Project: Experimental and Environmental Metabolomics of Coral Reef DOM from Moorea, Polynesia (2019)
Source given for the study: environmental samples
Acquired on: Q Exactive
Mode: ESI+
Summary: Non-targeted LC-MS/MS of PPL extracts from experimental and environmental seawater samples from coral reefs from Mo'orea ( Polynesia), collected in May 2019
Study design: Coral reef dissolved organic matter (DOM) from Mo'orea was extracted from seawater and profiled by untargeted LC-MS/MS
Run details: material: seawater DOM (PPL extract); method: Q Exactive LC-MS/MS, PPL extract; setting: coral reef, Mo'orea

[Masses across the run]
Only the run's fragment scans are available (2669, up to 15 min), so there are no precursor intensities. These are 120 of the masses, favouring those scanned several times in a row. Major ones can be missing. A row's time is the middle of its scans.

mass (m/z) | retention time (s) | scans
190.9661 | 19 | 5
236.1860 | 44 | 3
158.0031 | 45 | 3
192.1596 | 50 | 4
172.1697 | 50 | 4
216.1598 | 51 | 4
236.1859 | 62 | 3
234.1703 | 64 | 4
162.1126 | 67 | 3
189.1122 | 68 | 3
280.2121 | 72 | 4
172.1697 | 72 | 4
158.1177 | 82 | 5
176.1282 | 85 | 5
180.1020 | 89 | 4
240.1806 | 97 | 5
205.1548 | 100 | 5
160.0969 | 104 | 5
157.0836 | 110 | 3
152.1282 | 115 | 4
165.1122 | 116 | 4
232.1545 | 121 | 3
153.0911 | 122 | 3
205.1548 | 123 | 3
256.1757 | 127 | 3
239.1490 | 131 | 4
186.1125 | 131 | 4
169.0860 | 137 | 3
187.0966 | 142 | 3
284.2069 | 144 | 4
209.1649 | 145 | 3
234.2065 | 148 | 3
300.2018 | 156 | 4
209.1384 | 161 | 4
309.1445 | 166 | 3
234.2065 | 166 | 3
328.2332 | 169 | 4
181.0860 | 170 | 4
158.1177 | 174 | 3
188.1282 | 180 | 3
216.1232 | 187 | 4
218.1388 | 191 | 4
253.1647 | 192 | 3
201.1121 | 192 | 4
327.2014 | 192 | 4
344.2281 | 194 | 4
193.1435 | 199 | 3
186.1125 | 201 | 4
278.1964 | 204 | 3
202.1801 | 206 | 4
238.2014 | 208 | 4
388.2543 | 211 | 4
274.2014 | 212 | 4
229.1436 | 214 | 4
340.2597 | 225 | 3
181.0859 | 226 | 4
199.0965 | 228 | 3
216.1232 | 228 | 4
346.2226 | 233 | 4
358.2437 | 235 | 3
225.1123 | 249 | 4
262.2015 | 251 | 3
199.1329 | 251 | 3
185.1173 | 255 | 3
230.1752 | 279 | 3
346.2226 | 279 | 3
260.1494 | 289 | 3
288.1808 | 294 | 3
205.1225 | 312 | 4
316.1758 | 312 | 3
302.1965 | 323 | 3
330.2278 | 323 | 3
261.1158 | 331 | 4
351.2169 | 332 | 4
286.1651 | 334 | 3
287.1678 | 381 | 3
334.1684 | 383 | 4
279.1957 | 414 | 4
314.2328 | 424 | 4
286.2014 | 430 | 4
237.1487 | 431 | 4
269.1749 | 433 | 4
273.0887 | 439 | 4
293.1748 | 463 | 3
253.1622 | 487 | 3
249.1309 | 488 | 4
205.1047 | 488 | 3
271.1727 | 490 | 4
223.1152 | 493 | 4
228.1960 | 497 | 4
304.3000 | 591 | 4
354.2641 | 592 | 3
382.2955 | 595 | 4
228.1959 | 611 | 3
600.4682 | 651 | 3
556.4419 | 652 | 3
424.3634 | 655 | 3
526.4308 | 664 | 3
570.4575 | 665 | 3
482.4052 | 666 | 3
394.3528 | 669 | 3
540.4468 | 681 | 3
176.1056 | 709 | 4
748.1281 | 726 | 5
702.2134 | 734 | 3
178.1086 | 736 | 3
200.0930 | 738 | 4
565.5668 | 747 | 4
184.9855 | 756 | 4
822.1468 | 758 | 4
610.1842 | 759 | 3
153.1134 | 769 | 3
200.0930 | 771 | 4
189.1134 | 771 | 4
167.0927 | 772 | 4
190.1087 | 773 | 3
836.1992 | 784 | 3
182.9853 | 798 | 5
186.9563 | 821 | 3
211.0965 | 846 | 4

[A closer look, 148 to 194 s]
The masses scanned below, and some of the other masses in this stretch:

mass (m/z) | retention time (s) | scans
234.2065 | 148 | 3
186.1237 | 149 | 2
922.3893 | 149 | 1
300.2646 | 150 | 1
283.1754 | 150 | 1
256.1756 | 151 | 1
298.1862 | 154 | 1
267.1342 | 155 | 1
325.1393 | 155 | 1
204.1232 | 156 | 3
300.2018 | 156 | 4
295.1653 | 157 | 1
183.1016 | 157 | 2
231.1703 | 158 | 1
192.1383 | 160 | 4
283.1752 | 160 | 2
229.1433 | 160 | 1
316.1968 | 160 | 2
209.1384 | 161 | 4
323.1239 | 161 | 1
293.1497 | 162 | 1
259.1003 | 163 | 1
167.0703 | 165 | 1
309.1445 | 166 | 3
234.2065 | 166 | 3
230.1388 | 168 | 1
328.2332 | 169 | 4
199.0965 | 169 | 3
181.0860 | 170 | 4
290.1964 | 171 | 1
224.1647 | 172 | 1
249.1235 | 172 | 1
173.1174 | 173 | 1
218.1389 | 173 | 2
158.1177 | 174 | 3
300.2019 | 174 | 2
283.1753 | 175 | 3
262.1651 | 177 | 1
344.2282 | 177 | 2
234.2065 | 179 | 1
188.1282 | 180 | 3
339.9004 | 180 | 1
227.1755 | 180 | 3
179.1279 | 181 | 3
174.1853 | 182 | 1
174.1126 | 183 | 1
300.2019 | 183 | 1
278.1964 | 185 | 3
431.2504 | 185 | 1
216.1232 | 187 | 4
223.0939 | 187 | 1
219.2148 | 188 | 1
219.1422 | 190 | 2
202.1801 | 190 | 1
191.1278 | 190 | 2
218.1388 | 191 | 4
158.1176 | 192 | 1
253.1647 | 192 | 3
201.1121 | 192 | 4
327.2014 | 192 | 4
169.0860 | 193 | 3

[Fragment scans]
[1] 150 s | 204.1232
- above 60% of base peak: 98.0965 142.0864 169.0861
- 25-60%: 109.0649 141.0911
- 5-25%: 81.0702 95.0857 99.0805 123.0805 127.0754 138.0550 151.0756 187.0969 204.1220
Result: Composition C9H18NO4+; not identified further. Estimated probability 1.00.
Fragment ions: 204.1220 C9H18NO4+ precursor; 187.0969 C9H15O4+; 169.0861 C9H13O3+; 151.0756 C9H11O2+; 142.0864 C7H12NO2+; 141.0911 C8H13O2+; 138.0550 C7H8NO2+; 127.0754 C7H11O2+; 109.0649 C7H9O+; 99.0805 C6H11O+; 98.0965 C6H12N+; 95.0857 C7H11+; 81.0702 C6H9+

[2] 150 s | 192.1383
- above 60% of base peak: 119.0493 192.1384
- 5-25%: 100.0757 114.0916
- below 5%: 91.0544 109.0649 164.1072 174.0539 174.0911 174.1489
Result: Composition C12H18NO+; not identified further. Estimated probability 1.00.
Fragment ions: 192.1384 C12H18NO+ precursor; 119.0493 C8H7O+; 114.0916 C6H12NO+; 100.0757 C5H10NO+

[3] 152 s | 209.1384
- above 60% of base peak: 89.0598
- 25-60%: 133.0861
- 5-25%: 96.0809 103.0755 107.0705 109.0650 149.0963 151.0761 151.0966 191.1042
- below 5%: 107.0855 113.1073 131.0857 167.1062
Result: C9H21O5+; most likely C9H20O5 as [M+H]+. No structure assigned. Estimated probability 0.97.
Fragment ions: 151.0966 C6H15O4+; 109.0650 C7H9O+; 107.0705 C4H11O3+; 103.0755 C5H11O2+; 89.0598 C4H9O2+

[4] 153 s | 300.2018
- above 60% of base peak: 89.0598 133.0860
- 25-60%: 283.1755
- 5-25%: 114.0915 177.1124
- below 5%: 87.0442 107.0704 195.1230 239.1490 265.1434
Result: [M+NH4]+ of C12H26O7: Hexaethylene glycol, OCCOCCOCCOCCOCCOCCO. Estimated probability 0.94.
Candidates for C12H26O7 [M+NH4]+, with the chance of each: Hexaethylene glycol, OCCOCCOCCOCCOCCOCCO (0.94); none of these (0.06)
Fragment ions: 283.1755 C12H27O7+; 195.1230 C8H19O5+ (piece *OCCOCCOCCOCCO); 89.0598 C4H9O2+ (piece *CCOCCO)

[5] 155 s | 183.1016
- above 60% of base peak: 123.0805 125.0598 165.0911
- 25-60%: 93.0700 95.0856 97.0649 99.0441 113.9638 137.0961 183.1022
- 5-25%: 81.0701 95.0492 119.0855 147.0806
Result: Composition C10H15O3+; not identified further. Estimated probability 1.00.
Fragment ions: 183.1022 C10H15O3+ precursor; 165.0911 C10H13O2+; 147.0806 C10H11O+; 137.0961 C9H13O+; 125.0598 C7H9O2+; 119.0855 C9H11+; 99.0441 C5H7O2+; 97.0649 C6H9O+; 95.0856 C7H11+; 95.0492 C6H7O+; 93.0700 C7H9+; 81.0701 C6H9+

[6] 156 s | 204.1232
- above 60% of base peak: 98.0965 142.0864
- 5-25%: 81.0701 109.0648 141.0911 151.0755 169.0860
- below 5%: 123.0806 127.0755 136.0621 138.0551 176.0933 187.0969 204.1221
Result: Composition C9H18NO4+; not identified further. Estimated probability 1.00.
Fragment ions: 204.1221 C9H18NO4+ precursor; 169.0860 C9H13O3+; 151.0755 C9H11O2+; 142.0864 C7H12NO2+; 141.0911 C8H13O2+; 138.0551 C7H8NO2+; 109.0648 C7H9O+; 98.0965 C6H12N+; 81.0701 C6H9+

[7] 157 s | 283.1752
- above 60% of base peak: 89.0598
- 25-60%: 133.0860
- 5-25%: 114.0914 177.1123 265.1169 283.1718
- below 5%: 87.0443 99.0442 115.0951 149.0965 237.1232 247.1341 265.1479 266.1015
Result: Elutes with scan 4, and the two masses fit one molecule, C12H26O7, as [M+NH4]+ there and [M+H]+ here. C12H26O7, [M+H]+: Hexaethylene glycol or an isomer (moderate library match). C(COCCOCCOCCO)OCCOCCO.
Fragment ions: 177.1123 C8H17O4+; 89.0598 C4H9O2+; 87.0443 C4H7O2+

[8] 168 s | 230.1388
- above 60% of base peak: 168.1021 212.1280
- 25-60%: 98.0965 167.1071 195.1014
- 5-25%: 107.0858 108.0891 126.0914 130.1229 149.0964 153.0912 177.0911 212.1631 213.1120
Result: Composition C11H20NO4+; not identified further. Estimated probability 0.99.
Fragment ions: 213.1120 C11H17O4+; 212.1280 C11H18NO3+; 195.1014 C11H15O3+; 177.0911 C11H13O2+; 168.1021 C9H14NO2+; 167.1071 C10H15O2+; 153.0912 C9H13O2+; 149.0964 C10H13O+; 130.1229 C7H16NO+; 126.0914 C7H12NO+; 107.0858 C8H11+; 98.0965 C6H12N+

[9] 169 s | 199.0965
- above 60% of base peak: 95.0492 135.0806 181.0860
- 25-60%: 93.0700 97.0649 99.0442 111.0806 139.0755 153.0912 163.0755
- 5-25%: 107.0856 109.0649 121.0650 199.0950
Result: C10H15O4+; most likely C10H14O4 as [M+H]+. No structure assigned. Estimated probability 0.86.
Fragment ions: 199.0950 C10H15O4+ precursor; 181.0860 C10H13O3+; 163.0755 C10H11O2+; 153.0912 C9H13O2+; 139.0755 C8H11O2+; 135.0806 C9H11O+; 121.0650 C8H9O+; 111.0806 C7H11O+; 109.0649 C7H9O+; 107.0856 C8H11+; 99.0442 C5H7O2+; 97.0649 C6H9O+; 95.0492 C6H7O+; 93.0700 C7H9+

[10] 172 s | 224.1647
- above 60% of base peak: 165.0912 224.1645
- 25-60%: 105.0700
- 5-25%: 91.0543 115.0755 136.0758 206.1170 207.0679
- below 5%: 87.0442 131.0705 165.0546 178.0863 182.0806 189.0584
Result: Composition C13H22NO2+; not identified further. Estimated probability 1.00.
Fragment ions: 224.1645 C13H22NO2+ precursor; 165.0912 C10H13O2+; 136.0758 C8H10NO+; 115.0755 C6H11O2+; 105.0700 C8H9+; 91.0543 C7H7+; 87.0442 C4H7O2+

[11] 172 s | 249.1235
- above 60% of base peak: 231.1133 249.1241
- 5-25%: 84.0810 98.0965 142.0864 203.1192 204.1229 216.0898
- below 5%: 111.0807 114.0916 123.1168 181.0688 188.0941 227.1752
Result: Composition C13H17N2O3+; not identified further. Estimated probability 1.00.
Candidates for C13H16N2O3 [M+H]+, with the chance of each: CC1=C(N2CC2)C(=O)C(CCO)=C(N2CC2)C1=O (0.06); Cc1c(CO)c2c(n1C)C(=O)C=C(N(C)C)C2=O (0.06); none of these (0.88)
Fragment ions: 249.1241 C13H17N2O3+ precursor; 231.1133 C13H15N2O2+; 142.0864 C7H12NO2+; 123.1168 C9H15+; 98.0965 C6H12N+; 84.0810 C5H10N+

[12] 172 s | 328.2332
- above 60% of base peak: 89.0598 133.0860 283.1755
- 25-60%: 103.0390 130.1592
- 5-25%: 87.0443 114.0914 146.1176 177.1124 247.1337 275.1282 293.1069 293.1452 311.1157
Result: Composition C14H34NO7+; not identified further. Estimated probability 0.95. Likely class: Organooxygen compounds.
Fragment ions: 283.1755 C12H27O7+; 177.1124 C8H17O4+; 103.0390 C4H7O3+; 89.0598 C4H9O2+; 87.0443 C4H7O2+

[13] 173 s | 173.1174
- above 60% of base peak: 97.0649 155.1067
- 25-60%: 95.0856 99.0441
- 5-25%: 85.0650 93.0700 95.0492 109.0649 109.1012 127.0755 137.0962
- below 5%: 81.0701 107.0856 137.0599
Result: C9H17O3+; most likely C9H16O3 as [M+H]+. No structure assigned. Estimated probability 0.97.
Fragment ions: 155.1067 C9H15O2+; 137.0962 C9H13O+; 127.0755 C7H11O2+; 109.1012 C8H13+; 109.0649 C7H9O+; 107.0856 C8H11+; 99.0441 C5H7O2+; 97.0649 C6H9O+; 95.0856 C7H11+; 95.0492 C6H7O+; 93.0700 C7H9+; 85.0650 C5H9O+; 81.0701 C6H9+

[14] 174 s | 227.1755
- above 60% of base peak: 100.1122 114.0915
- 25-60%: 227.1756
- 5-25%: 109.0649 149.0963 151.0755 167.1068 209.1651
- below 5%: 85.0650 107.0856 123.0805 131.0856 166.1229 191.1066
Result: Composition C12H23N2O2+; not identified further. Estimated probability 0.99.
Fragment ions: 227.1756 C12H23N2O2+ precursor; 209.1651 C12H21N2O+; 167.1068 C10H15O2+; 149.0963 C10H13O+; 114.0915 C6H12NO+; 109.0649 C7H9O+; 100.1122 C6H14N+; 85.0650 C5H9O+

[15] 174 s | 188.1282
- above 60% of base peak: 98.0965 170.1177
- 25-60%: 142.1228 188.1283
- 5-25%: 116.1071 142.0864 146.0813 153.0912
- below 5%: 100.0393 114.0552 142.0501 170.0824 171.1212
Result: Composition C9H18NO3+; not identified further. Estimated probability 1.00.
Fragment ions: 188.1283 C9H18NO3+ precursor; 170.1177 C9H16NO2+; 153.0912 C9H13O2+; 146.0813 C6H12NO3+; 142.1228 C8H16NO+; 142.0864 C7H12NO2+; 116.1071 C6H14NO+; 100.0393 C4H6NO2+; 98.0965 C6H12N+

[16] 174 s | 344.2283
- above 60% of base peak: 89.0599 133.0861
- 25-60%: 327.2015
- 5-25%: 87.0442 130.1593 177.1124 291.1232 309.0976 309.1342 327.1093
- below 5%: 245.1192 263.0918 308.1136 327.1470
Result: Composition C14H34NO8+; not identified further. Estimated probability 1.00.
Fragment ions: 327.2015 C14H31O8+; 177.1124 C8H17O4+; 89.0599 C4H9O2+; 87.0442 C4H7O2+

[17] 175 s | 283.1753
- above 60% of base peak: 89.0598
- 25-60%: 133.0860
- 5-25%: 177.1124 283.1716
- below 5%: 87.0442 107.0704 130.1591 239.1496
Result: Neutral formula C12H26O7 ([M+H]+); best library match Hexaethylene glycol, SMILES OCCOCCOCCOCCOCCOCCO.
Fragment ions: 239.1496 C10H23O6+; 177.1124 C8H17O4+ (piece *CCOCCOCCOCCO); 89.0598 C4H9O2+ (piece *CCOCCO); 87.0442 C4H7O2+

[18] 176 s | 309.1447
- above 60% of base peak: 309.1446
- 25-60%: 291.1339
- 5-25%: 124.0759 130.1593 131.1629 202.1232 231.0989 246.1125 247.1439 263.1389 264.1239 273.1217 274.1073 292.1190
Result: Composition C15H21N2O5+; not identified further. Estimated probability 0.99.
Fragment ions: 309.1446 C15H21N2O5+ precursor; 292.1190 C15H18NO5+; 291.1339 C15H19N2O4+; 274.1073 C15H16NO4+; 264.1239 C14H18NO4+; 263.1389 C14H19N2O3+; 247.1439 C14H19N2O2+; 246.1125 C14H16NO3+; 202.1232 C13H16NO+; 124.0759 C7H10NO+

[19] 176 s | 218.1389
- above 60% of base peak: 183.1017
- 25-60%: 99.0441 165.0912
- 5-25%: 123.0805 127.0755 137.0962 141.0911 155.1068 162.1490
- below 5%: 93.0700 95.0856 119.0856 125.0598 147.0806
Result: Composition C10H20NO4+; not identified further. Estimated probability 1.00.
Fragment ions: 183.1017 C10H15O3+; 165.0912 C10H13O2+; 162.1490 C8H20NO2+; 155.1068 C9H15O2+; 141.0911 C8H13O2+; 137.0962 C9H13O+; 127.0755 C7H11O2+; 125.0598 C7H9O2+; 99.0441 C5H7O2+

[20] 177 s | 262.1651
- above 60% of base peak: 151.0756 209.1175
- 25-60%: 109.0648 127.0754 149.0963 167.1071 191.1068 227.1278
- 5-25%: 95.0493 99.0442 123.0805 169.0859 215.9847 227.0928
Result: C12H24NO5+; most likely C12H20O5 as [M+NH4]+. No structure assigned. Estimated probability 0.98.
Fragment ions: 227.1278 C12H19O4+; 209.1175 C12H17O3+; 191.1068 C12H15O2+; 169.0859 C9H13O3+; 167.1071 C10H15O2+; 151.0756 C9H11O2+; 149.0963 C10H13O+; 127.0754 C7H11O2+; 109.0648 C7H9O+; 99.0442 C5H7O2+; 95.0493 C6H7O+

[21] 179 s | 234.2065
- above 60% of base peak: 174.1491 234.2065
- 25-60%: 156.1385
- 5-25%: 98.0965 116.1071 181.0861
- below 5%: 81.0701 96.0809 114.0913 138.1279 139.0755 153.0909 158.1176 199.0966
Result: Composition C12H28NO3+; not identified further. Estimated probability 1.00. Likely class: Organooxygen compounds.
Fragment ions: 234.2065 C12H28NO3+ precursor; 174.1491 C9H20NO2+; 156.1385 C9H18NO+; 116.1071 C6H14NO+; 98.0965 C6H12N+

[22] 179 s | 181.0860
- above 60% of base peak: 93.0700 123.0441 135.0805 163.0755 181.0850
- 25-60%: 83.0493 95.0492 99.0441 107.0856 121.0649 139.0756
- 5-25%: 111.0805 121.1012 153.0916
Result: Appears at about the same time as scan 9, and the two masses fit one molecule, C10H14O4, as [M+H]+ there and [M+H-H2O]+ here. So this ion is probably C10H13O3+.
Fragment ions: 181.0850 C10H13O3+ precursor; 163.0755 C10H11O2+; 153.0916 C9H13O2+; 139.0756 C8H11O2+; 135.0805 C9H11O+; 123.0441 C7H7O2+; 121.0649 C8H9O+; 111.0805 C7H11O+; 107.0856 C8H11+; 99.0441 C5H7O2+; 95.0492 C6H7O+; 93.0700 C7H9+; 83.0493 C5H7O+

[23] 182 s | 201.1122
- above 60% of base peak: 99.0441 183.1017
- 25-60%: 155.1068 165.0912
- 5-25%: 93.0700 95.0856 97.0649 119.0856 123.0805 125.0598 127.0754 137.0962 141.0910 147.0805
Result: Composition C10H17O4+; not identified further. Estimated probability 1.00.
Fragment ions: 183.1017 C10H15O3+; 165.0912 C10H13O2+; 155.1068 C9H15O2+; 147.0805 C10H11O+; 141.0910 C8H13O2+; 137.0962 C9H13O+; 127.0754 C7H11O2+; 125.0598 C7H9O2+; 119.0856 C9H11+; 99.0441 C5H7O2+; 97.0649 C6H9O+; 95.0856 C7H11+; 93.0700 C7H9+

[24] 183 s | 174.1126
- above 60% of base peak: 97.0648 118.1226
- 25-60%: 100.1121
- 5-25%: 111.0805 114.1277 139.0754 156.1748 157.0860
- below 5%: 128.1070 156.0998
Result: Composition C8H16NO3+; not identified further. Estimated probability 1.00.
Fragment ions: 157.0860 C8H13O3+; 139.0754 C8H11O2+; 111.0805 C7H11O+; 97.0648 C6H9O+

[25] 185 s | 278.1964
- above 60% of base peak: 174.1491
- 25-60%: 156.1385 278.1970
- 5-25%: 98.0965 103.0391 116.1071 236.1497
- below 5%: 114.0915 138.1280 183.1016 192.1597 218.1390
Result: Composition C13H28NO5+; not identified further. Estimated probability 0.97.
Fragment ions: 278.1970 C13H28NO5+ precursor; 236.1497 C10H22NO5+; 174.1491 C9H20NO2+; 156.1385 C9H18NO+; 116.1071 C6H14NO+; 114.0915 C6H12NO+; 103.0391 C4H7O3+; 98.0965 C6H12N+

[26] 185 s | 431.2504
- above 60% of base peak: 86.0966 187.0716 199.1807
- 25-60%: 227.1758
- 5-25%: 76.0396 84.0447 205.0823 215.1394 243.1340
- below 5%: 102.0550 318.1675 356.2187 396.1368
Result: C19H35N4O7+; most likely C19H34N4O7 as [M+H]+. No structure assigned. Estimated probability 0.96. Likely class: Polypeptides.
Fragment ions: 356.2187 C17H30N3O5+; 243.1340 C11H19N2O4+; 227.1758 C12H23N2O2+; 215.1394 C10H19N2O3+; 205.0823 C7H13N2O5+; 199.1807 C11H23N2O+; 187.0716 C7H11N2O4+; 86.0966 C5H12N+; 84.0447 C4H6NO+; 76.0396 C2H6NO2+

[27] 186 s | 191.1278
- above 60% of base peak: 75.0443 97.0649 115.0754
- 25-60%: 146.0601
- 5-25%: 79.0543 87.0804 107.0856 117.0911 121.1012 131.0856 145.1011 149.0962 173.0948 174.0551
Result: Composition C9H19O4+; not identified further. Estimated probability 1.00.
Fragment ions: 117.0911 C6H13O2+; 115.0754 C6H11O2+; 107.0856 C8H11+; 97.0649 C6H9O+; 87.0804 C5H11O+; 79.0543 C6H7+; 75.0443 C3H7O2+

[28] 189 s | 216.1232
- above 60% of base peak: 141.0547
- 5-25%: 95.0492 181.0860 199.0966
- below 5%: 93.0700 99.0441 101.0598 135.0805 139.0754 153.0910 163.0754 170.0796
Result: C10H18NO4+; most likely C10H14O4 as [M+NH4]+. No structure assigned. Estimated probability 0.99.
Fragment ions: 199.0966 C10H15O4+; 181.0860 C10H13O3+; 141.0547 C7H9O3+; 139.0754 C8H11O2+; 95.0492 C6H7O+

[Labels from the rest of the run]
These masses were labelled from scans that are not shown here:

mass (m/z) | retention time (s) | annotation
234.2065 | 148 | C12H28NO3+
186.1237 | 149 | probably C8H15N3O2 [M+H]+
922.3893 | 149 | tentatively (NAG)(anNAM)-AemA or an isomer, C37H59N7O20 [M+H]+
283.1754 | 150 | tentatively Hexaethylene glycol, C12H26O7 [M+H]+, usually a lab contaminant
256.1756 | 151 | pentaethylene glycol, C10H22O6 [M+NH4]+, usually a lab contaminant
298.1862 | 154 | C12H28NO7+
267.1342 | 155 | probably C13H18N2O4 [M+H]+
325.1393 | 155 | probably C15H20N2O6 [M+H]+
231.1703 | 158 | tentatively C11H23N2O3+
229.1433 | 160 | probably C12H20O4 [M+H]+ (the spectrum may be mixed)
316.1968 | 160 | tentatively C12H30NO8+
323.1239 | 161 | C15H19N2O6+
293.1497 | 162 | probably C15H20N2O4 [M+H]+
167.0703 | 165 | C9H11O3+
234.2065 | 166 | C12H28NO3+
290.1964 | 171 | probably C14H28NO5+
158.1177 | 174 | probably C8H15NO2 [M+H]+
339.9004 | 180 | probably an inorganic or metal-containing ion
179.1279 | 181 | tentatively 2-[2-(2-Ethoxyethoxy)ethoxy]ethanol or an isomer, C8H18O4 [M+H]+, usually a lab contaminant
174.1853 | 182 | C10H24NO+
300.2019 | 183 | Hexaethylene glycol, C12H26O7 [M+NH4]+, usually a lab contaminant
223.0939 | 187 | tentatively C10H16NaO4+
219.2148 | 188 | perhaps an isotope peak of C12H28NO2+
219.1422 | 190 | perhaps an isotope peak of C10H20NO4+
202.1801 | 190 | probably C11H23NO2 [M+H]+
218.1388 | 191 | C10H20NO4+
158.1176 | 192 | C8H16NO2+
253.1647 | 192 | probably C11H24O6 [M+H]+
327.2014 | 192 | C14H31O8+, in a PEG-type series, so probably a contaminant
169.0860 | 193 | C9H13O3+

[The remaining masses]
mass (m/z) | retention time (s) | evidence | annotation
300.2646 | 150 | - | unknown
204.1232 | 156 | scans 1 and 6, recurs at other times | C9H18NO4+ (perhaps background, or a peak's tail)
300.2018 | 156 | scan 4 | Hexaethylene glycol, C12H26O7 [M+NH4]+, usually a lab contaminant
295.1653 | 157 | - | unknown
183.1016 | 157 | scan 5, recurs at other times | C10H15O3+ (perhaps background, or a peak's tail)
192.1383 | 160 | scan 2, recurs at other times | C12H18NO+ (perhaps background, or a peak's tail)
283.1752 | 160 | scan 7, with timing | probably [M+H]+ of the molecule that gives 300.2018 (Hexaethylene glycol), usually a lab contaminant
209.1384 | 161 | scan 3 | probably C9H20O5 [M+H]+
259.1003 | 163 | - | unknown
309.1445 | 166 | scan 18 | C15H21N2O5+
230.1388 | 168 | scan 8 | C11H20NO4+
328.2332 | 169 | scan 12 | C14H34NO7+, in a PEG-type series, so probably a contaminant
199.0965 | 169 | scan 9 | probably C10H14O4 [M+H]+
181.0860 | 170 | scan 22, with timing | probably [M+H-H2O]+ of the molecule that gives 199.0965 (C10H14O4)
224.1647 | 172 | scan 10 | C13H22NO2+
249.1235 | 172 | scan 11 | C13H17N2O3+
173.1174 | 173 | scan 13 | probably C9H16O3 [M+H]+
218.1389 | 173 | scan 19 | C10H20NO4+
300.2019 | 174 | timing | probably [M+NH4]+ of the molecule that gives 283.1753 (putatively Hexaethylene glycol), usually a lab contaminant
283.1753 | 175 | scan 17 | putatively Hexaethylene glycol, C12H26O7 [M+H]+, usually a lab contaminant
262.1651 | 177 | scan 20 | probably C12H20O5 [M+NH4]+
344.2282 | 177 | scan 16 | C14H34NO8+, in a PEG-type series, so probably a contaminant
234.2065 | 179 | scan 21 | C12H28NO3+
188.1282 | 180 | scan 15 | C9H18NO3+
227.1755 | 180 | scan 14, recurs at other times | C12H23N2O2+ (perhaps background, or a peak's tail)
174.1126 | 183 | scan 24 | C8H16NO3+
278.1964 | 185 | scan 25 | C13H28NO5+
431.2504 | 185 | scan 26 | probably C19H34N4O7 [M+H]+
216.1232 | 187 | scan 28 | probably C10H14O4 [M+NH4]+
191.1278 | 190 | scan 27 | C9H19O4+
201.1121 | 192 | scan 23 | C10H17O4+

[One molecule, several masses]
- At 156 s, 2 masses probably come from one molecule, Hexaethylene glycol (C12H26O7), usually a lab contaminant: 300.2018 [M+NH4]+ and 283.1752 [M+H]+.
- At 169 s, 2 masses probably come from one molecule, C10H14O4: 199.0965 [M+H]+ and 181.0860 [M+H-H2O]+.
- At 175 s, 2 masses probably come from one molecule, putatively Hexaethylene glycol (C12H26O7), usually a lab contaminant: 283.1753 [M+H]+ and 300.2019 [M+NH4]+.